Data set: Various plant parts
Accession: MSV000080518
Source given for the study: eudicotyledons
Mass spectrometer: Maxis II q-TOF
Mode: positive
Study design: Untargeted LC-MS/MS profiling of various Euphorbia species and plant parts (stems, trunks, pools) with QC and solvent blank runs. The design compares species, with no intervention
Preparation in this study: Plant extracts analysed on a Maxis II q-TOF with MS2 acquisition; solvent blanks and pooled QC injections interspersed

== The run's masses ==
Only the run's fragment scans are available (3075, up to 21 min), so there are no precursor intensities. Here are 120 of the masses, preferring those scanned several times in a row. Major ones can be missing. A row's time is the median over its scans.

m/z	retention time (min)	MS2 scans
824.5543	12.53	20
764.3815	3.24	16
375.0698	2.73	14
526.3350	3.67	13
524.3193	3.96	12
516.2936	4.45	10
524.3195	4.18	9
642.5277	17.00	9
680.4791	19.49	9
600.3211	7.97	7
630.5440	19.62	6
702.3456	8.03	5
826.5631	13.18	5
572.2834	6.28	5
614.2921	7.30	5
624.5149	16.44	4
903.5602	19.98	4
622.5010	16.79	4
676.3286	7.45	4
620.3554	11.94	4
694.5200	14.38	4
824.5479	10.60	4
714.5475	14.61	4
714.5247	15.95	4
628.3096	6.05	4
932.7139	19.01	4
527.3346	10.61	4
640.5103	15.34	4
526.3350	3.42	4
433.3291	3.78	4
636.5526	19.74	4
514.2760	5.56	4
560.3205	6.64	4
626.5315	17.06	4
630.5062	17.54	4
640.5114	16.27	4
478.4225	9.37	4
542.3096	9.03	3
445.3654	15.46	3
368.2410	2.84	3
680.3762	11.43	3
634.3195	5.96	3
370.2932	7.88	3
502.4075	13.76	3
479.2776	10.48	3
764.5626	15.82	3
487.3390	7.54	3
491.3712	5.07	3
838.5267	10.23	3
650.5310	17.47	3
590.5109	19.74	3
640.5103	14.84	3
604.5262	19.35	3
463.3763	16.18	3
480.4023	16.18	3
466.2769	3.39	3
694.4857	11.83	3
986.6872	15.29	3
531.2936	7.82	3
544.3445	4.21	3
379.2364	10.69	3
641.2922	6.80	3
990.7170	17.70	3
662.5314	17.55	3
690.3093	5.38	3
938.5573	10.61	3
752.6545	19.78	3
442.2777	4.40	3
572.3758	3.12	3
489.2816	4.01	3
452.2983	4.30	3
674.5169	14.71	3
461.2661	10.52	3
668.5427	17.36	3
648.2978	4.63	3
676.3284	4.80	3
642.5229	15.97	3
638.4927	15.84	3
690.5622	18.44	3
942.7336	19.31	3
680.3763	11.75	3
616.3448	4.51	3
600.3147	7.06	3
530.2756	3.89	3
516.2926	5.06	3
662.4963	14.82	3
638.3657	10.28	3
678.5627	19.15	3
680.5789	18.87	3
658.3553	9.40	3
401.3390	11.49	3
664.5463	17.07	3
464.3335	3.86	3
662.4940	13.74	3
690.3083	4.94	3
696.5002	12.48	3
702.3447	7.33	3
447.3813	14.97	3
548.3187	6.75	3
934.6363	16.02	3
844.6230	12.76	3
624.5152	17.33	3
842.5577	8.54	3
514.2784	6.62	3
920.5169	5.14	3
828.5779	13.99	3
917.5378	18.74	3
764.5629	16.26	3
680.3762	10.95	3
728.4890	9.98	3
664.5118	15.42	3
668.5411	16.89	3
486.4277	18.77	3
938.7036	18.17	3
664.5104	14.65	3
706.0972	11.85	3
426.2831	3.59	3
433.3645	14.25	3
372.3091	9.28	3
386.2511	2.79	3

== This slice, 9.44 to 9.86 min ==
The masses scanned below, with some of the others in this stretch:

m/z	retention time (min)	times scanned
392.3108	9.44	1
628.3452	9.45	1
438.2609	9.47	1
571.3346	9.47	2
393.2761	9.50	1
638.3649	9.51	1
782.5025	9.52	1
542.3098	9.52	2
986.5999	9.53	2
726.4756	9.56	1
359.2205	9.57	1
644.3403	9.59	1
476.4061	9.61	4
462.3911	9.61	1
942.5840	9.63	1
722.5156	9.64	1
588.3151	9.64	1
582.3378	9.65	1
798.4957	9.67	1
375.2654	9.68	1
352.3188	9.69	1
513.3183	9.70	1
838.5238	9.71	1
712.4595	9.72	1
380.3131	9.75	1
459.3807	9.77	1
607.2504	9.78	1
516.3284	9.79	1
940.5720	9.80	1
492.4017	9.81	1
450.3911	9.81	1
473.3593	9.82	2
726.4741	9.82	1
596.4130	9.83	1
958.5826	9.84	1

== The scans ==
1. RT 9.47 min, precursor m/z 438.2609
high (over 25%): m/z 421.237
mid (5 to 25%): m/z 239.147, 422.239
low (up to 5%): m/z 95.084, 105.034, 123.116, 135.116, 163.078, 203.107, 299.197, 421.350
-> Losses from the precursor: NH3 to 421.237. Tentative formulas, best first: C22H41NNaO4S+ 0.64; C19H40N3O6S+ 0.35. If right, neutral C22H41NO4S, [M+Na]+. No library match.

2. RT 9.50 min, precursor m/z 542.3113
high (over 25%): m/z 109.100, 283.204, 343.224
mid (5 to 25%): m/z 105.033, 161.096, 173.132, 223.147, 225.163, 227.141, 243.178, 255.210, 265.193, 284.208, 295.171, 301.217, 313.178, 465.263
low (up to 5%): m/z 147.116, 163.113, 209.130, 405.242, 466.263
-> Ion C31H44NO7+, likely [M+NH4]+ of C31H40O7; structure open.
Peaks: 465.263 C29H37O5+ (C2H7NO2 lost); 405.242 C27H33O3+; 343.224 C22H31O3+; 313.178 C20H25O3+; 301.217 C20H29O2+; 283.204 C20H27O+; 265.193 C20H25+; 255.210 C19H27+; 227.141 C16H19O+; 225.163 C17H21+; 223.147 C17H19+; 173.132 C13H17+; 161.096 C11H13O+; 109.100 C8H13+; 105.033 C7H5O+

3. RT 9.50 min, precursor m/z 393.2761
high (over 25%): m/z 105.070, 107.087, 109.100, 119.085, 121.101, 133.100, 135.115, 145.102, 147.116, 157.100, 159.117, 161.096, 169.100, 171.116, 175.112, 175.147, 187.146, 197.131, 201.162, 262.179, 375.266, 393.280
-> The ion is C27H37O2+.
Peaks: 393.280 precursor; 375.266 C27H35O+ (H2O lost); 197.131 C15H17+; 175.147 C13H19+; 175.112 C12H15O+; 171.116 C13H15+; 169.100 C13H13+; 161.096 C11H13O+; 157.100 C12H13+; 119.085 C9H11+; 109.100 C8H13+; 105.070 C8H9+

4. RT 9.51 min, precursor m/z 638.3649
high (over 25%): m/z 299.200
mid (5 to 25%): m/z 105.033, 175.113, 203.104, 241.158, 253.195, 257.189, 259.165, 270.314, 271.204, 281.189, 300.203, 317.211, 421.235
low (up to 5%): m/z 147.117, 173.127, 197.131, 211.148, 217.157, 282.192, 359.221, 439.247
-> Best ion formula, uncertain: C37H52NO8+.
Peaks: 421.235 C27H33O4+; 359.221 C22H31O4+; 317.211 C20H29O3+; 299.200 C20H27O2+; 281.189 C20H25O+; 271.204 C19H27O+; 270.314 C18H40N+; 257.189 C18H25O+; 253.195 C19H25+; 241.158 C17H21O+; 197.131 C15H17+; 105.033 C7H5O+

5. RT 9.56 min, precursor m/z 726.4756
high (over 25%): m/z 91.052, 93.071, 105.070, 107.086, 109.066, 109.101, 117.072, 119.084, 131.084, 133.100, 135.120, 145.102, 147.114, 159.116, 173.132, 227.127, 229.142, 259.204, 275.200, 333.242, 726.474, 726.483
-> The ion is C39H68NO11+.
Peaks: 726.483 precursor; 726.474 precursor; 333.242 C21H33O3+; 275.200 C18H27O2+; 259.204 C18H27O+; 229.142 C12H21O4+; 227.127 C12H19O4+; 173.132 C13H17+; 131.084 C10H11+; 119.084 C9H11+; 109.101 C8H13+; 107.086 C8H11+; 105.070 C8H9+

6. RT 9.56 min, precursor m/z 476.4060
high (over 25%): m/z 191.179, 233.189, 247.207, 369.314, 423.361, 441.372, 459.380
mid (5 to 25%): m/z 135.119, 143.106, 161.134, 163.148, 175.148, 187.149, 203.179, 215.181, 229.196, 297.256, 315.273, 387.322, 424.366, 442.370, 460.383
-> Ion C30H54NO3+, likely [M+NH4]+ of C30H50O3; structure open.
Peaks: 459.380 C30H51O3+ (NH3 lost); 441.372 C30H49O2+ (H2O + NH3 lost); 423.361 C30H47O+ (2 H2O + NH3 lost); 233.189 C16H25O+; 229.196 C17H25+; 203.179 C15H23+; 191.179 C14H23+; 187.149 C14H19+; 175.148 C13H19+; 163.148 C12H19+; 143.106 C8H15O2+

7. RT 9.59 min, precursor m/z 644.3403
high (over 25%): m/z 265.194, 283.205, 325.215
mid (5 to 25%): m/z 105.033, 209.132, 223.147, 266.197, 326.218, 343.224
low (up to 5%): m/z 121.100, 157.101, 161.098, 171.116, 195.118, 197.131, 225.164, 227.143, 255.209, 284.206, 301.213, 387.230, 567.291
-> Ion C35H50NO10+, likely [M+NH4]+ of C35H46O10; structure open.
Peaks: 387.230 C27H31O2+; 343.224 C22H31O3+; 325.215 C22H29O2+; 283.205 C20H27O+; 265.194 C20H25+; 223.147 C17H19+; 209.132 C16H17+; 197.131 C15H17+; 157.101 C12H13+; 105.033 C7H5O+

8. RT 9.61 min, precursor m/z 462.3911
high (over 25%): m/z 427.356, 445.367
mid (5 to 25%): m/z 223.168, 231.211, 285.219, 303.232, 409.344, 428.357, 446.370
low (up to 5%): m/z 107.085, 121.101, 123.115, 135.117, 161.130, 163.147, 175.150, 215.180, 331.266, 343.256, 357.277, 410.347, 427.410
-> The ion is C29H52NO3+.
Peaks: 445.367 C29H49O3+ (NH3 lost); 427.356 C29H47O2+ (H2O + NH3 lost); 409.344 C29H45O+ (2 H2O + NH3 lost); 303.232 C20H31O2+; 231.211 C17H27+; 223.168 C14H23O2+; 163.147 C12H19+

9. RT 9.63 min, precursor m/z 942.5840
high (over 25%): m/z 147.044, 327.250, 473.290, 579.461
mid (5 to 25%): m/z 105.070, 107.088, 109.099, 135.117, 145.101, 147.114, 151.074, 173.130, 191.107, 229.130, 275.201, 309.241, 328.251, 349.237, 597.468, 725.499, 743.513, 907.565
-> Low-mass fragments fit 105.070 C8H9+. Formula: undetermined. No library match.

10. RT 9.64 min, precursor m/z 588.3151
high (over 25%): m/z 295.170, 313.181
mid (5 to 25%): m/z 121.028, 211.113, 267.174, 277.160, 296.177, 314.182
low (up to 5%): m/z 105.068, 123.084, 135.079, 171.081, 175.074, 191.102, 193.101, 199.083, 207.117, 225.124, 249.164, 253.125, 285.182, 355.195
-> Best ion formula, uncertain: C32H46NO9+.
Peaks: 355.195 C15H31O9+; 313.181 C20H25O3+; 295.170 C20H23O2+; 285.182 C19H25O2+; 267.174 C19H23O+; 249.164 C19H21+; 121.028 C7H5O2+

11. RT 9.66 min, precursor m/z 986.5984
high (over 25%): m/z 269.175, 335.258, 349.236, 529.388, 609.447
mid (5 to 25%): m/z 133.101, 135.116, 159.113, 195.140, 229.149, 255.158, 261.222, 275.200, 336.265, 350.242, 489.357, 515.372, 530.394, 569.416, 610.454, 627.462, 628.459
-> Best ion formula, uncertain: C58H84NO12+. This ion alone may not settle the call.
Peaks: 610.454 C31H64NO10+; 569.416 C36H57O5+; 515.372 C32H51O5+; 489.357 C30H49O5+; 349.236 C21H33O4+; 336.265 C21H36O3+•; 335.258 C21H35O3+; 275.200 C18H27O2+; 269.175 C15H25O4+; 261.222 C18H29O+; 255.158 C14H23O4+

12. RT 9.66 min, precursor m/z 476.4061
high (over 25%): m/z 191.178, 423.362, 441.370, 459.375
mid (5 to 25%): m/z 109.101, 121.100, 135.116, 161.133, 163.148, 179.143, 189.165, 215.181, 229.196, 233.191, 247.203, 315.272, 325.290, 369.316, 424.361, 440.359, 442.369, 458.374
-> Ion C30H54NO3+, likely [M+NH4]+ of C30H50O3; structure open.
Peaks: 458.374 C30H50O3+•; 442.369 C29H48NO2+; 441.370 C30H49O2+ (H2O + NH3 lost); 423.362 C30H47O+ (2 H2O + NH3 lost); 233.191 C16H25O+; 191.178 C14H23+; 179.143 C12H19O+; 163.148 C12H19+; 109.101 C8H13+

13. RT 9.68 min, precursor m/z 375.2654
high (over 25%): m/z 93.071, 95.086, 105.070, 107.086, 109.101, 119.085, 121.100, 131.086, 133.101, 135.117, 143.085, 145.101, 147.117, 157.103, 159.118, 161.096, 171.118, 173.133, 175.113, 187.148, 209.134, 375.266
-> Best ion formula, uncertain: C27H35O+.
Peaks: 375.266 precursor; 187.148 C14H19+; 161.096 C11H13O+; 143.085 C11H11+; 131.086 C10H11+; 119.085 C9H11+; 109.101 C8H13+; 107.086 C8H11+; 105.070 C8H9+; 95.086 C7H11+; 93.071 C7H9+
Candidates, with the chance of each: 3-hydroxy-10'-apo-alpha-carotenal, CC(C=CC=O)=CC=CC=C(C)C=CC=C(C)C=CC1C(C)=CC(O)CC1(C)C as [M+H-H2O]+ 0.13; CC(C=CC=O)=CC=CC=C(C)C=CC=C(C)C=CC1C(C)=CC=CC1(C)C as [M+H]+ (in silico) 0.09; none of these 0.78

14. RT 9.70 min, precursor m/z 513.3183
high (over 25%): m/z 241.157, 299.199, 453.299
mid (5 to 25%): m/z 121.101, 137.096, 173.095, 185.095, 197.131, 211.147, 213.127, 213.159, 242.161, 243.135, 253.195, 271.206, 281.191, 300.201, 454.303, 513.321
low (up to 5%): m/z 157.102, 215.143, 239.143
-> Losses from the precursor: C2H4O2 to 453.299. Formula: undetermined. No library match.

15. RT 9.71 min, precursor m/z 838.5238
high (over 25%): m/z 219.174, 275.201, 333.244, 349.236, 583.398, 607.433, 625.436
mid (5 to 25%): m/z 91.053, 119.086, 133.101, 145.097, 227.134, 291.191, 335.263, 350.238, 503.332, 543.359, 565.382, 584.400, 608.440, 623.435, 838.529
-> Low-mass fragments fit 119.086 C9H11+. Formula: undetermined. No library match.

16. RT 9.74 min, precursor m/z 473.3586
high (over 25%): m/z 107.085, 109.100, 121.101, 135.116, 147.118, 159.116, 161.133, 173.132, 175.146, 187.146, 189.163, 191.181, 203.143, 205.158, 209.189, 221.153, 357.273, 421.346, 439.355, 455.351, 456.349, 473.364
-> The ion is C30H49O4+.
Peaks: 473.364 precursor; 455.351 C30H47O3+ (H2O lost); 221.153 C14H21O2+; 209.189 C14H25O+; 205.158 C14H21O+; 203.143 C14H19O+; 189.163 C14H21+; 187.146 C14H19+; 173.132 C13H17+; 109.100 C8H13+; 107.085 C8H11+

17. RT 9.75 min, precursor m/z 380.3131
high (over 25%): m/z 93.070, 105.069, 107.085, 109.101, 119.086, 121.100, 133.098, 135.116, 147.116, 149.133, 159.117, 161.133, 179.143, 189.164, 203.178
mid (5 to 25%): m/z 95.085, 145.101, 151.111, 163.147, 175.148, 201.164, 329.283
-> The ion is C23H42NO3+. Likely class: Steroids and steroid derivatives.
Peaks: 203.178 C15H23+; 201.164 C15H21+; 189.164 C14H21+; 179.143 C12H19O+; 175.148 C13H19+; 163.147 C12H19+; 151.111 C10H15O+; 149.133 C11H17+; 109.101 C8H13+; 107.085 C8H11+; 105.069 C8H9+; 95.085 C7H11+; 93.070 C7H9+

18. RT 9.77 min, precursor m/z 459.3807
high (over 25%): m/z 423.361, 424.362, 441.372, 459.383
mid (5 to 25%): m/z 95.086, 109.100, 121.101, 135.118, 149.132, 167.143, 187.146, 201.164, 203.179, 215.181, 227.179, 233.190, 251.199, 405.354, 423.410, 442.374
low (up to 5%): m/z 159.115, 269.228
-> The ion is C30H51O3+.
Peaks: 459.383 precursor; 441.372 C30H49O2+ (H2O lost); 423.361 C30H47O+ (2 H2O lost); 251.199 C16H27O2+; 233.190 C16H25O+; 227.179 C17H23+; 203.179 C15H23+; 201.164 C15H21+; 167.143 C11H19O+; 149.132 C11H17+; 109.100 C8H13+; 95.086 C7H11+

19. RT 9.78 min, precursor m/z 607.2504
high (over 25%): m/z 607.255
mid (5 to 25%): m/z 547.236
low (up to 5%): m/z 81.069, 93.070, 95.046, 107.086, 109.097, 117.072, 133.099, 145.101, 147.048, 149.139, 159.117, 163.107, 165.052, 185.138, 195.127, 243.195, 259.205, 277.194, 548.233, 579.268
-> Best ion formula, uncertain: C35H35N4O6+. This scan alone may not settle the call.
Peaks: 607.255 precursor; 547.236 C33H31N4O4+ (C2H4O2 lost); 277.194 C21H25+; 163.107 C6H15N2O3+; 149.139 C5H17N4O+; 93.070 C7H9+; 81.069 C6H9+

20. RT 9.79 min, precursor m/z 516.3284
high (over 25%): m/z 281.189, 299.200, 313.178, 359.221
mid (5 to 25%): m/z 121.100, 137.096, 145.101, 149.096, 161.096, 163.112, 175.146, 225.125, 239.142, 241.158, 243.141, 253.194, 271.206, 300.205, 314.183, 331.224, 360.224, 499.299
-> Ion C30H46NO6+, likely [M+NH4]+ of C30H42O6; structure open.
Peaks: 359.221 C22H31O4+; 331.224 C21H31O3+; 313.178 C20H25O3+; 299.200 C20H27O2+; 281.189 C20H25O+; 271.206 C19H27O+; 253.194 C19H25+; 241.158 C17H21O+; 239.142 C17H19O+; 163.112 C11H15O+; 161.096 C11H13O+; 149.096 C10H13O+; 137.096 C9H13O+

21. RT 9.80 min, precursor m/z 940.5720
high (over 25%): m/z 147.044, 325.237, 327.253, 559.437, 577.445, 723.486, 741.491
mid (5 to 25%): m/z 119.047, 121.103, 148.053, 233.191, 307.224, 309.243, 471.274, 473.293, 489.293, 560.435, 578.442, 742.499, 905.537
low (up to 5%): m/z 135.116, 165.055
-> Best ion formula, uncertain: C53H82NO13+. This ion alone may not settle the call.
Peaks: 905.537 C53H77O12+ (H2O + NH3 lost); 741.491 C44H69O9+; 723.486 C37H71O13+; 578.442 C34H60NO6+; 577.445 C35H61O6+; 473.293 C21H45O11+; 471.274 C28H39O6+; 327.253 C19H35O4+; 325.237 C19H33O4+; 309.243 C19H33O3+; 233.191 C16H25O+; 165.055 C9H9O3+; 147.044 C9H7O2+

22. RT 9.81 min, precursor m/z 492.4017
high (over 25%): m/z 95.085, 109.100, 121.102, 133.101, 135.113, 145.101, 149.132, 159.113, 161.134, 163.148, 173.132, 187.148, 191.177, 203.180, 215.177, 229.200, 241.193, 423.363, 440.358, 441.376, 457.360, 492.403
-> The ion is C30H54NO4+. This scan alone may not settle the call.

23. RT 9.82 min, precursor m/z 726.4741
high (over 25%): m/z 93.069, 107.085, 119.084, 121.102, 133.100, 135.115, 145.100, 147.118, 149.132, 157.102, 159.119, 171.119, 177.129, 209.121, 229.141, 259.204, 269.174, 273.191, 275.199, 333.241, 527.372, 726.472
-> The ion is C39H68NO11+. This scan alone may not settle the call.
Peaks: 726.472 precursor; 333.241 C21H33O3+; 275.199 C18H27O2+; 269.174 C15H25O4+; 259.204 C18H27O+; 157.102 C12H13+; 149.132 C11H17+; 107.085 C8H11+; 93.069 C7H9+

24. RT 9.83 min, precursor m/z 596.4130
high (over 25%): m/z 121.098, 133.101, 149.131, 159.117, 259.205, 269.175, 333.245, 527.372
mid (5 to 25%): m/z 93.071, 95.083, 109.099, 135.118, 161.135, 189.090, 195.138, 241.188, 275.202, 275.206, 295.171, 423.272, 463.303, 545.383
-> Best ion formula, uncertain: C33H58NO8+.
Peaks: 463.303 C27H43O6+; 423.272 C24H39O6+; 269.175 C15H25O4+; 259.205 C18H27O+; 195.138 C12H19O2+; 189.090 C12H13O2+; 93.071 C7H9+
Candidates for C33H54O8 [M+NH4]+, with the chance of each: C=C1C(=CC=C2CCCC3(C)C2CCC3C(C)CCCC(C)(C)O)CC(O)CC1OC1OC(CO)C(O)C(O)C1O 0.18; none of these 0.82

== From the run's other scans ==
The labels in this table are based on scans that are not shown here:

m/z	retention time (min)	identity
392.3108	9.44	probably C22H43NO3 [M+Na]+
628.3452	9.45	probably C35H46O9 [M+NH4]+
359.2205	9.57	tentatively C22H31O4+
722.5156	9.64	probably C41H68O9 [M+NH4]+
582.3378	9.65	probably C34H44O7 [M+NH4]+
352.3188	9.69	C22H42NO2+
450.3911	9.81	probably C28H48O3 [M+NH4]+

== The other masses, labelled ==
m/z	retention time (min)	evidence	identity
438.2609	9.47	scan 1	unknown
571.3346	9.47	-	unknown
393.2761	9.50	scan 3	C27H37O2+
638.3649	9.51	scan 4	tentatively C37H52NO8+
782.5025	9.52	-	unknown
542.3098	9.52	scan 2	probably C31H40O7 [M+NH4]+
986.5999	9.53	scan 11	tentatively C58H84NO12+
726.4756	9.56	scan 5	C39H68NO11+
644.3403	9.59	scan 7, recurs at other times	probably C35H46O10 [M+NH4]+ (perhaps background, or a peak's tail)
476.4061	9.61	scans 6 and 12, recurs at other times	probably C30H50O3 [M+NH4]+ (perhaps background, or a peak's tail)
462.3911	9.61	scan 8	C29H52NO3+
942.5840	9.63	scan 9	unknown
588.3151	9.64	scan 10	tentatively C32H46NO9+
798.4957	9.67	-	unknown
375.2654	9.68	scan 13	tentatively C27H35O+
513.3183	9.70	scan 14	unknown
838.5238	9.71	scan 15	unknown
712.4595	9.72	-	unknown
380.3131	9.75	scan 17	C23H42NO3+
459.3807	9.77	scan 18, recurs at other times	C30H51O3+ (perhaps background, or a peak's tail)
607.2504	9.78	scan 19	tentatively C35H35N4O6+
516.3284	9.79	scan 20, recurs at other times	probably C30H42O6 [M+NH4]+ (perhaps background, or a peak's tail)
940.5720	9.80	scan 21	tentatively C53H82NO13+
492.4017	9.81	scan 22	probably C30H54NO4+
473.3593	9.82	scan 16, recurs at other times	C30H49O4+ (perhaps background, or a peak's tail)
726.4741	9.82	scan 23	probably C39H68NO11+
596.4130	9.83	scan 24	tentatively C33H58NO8+
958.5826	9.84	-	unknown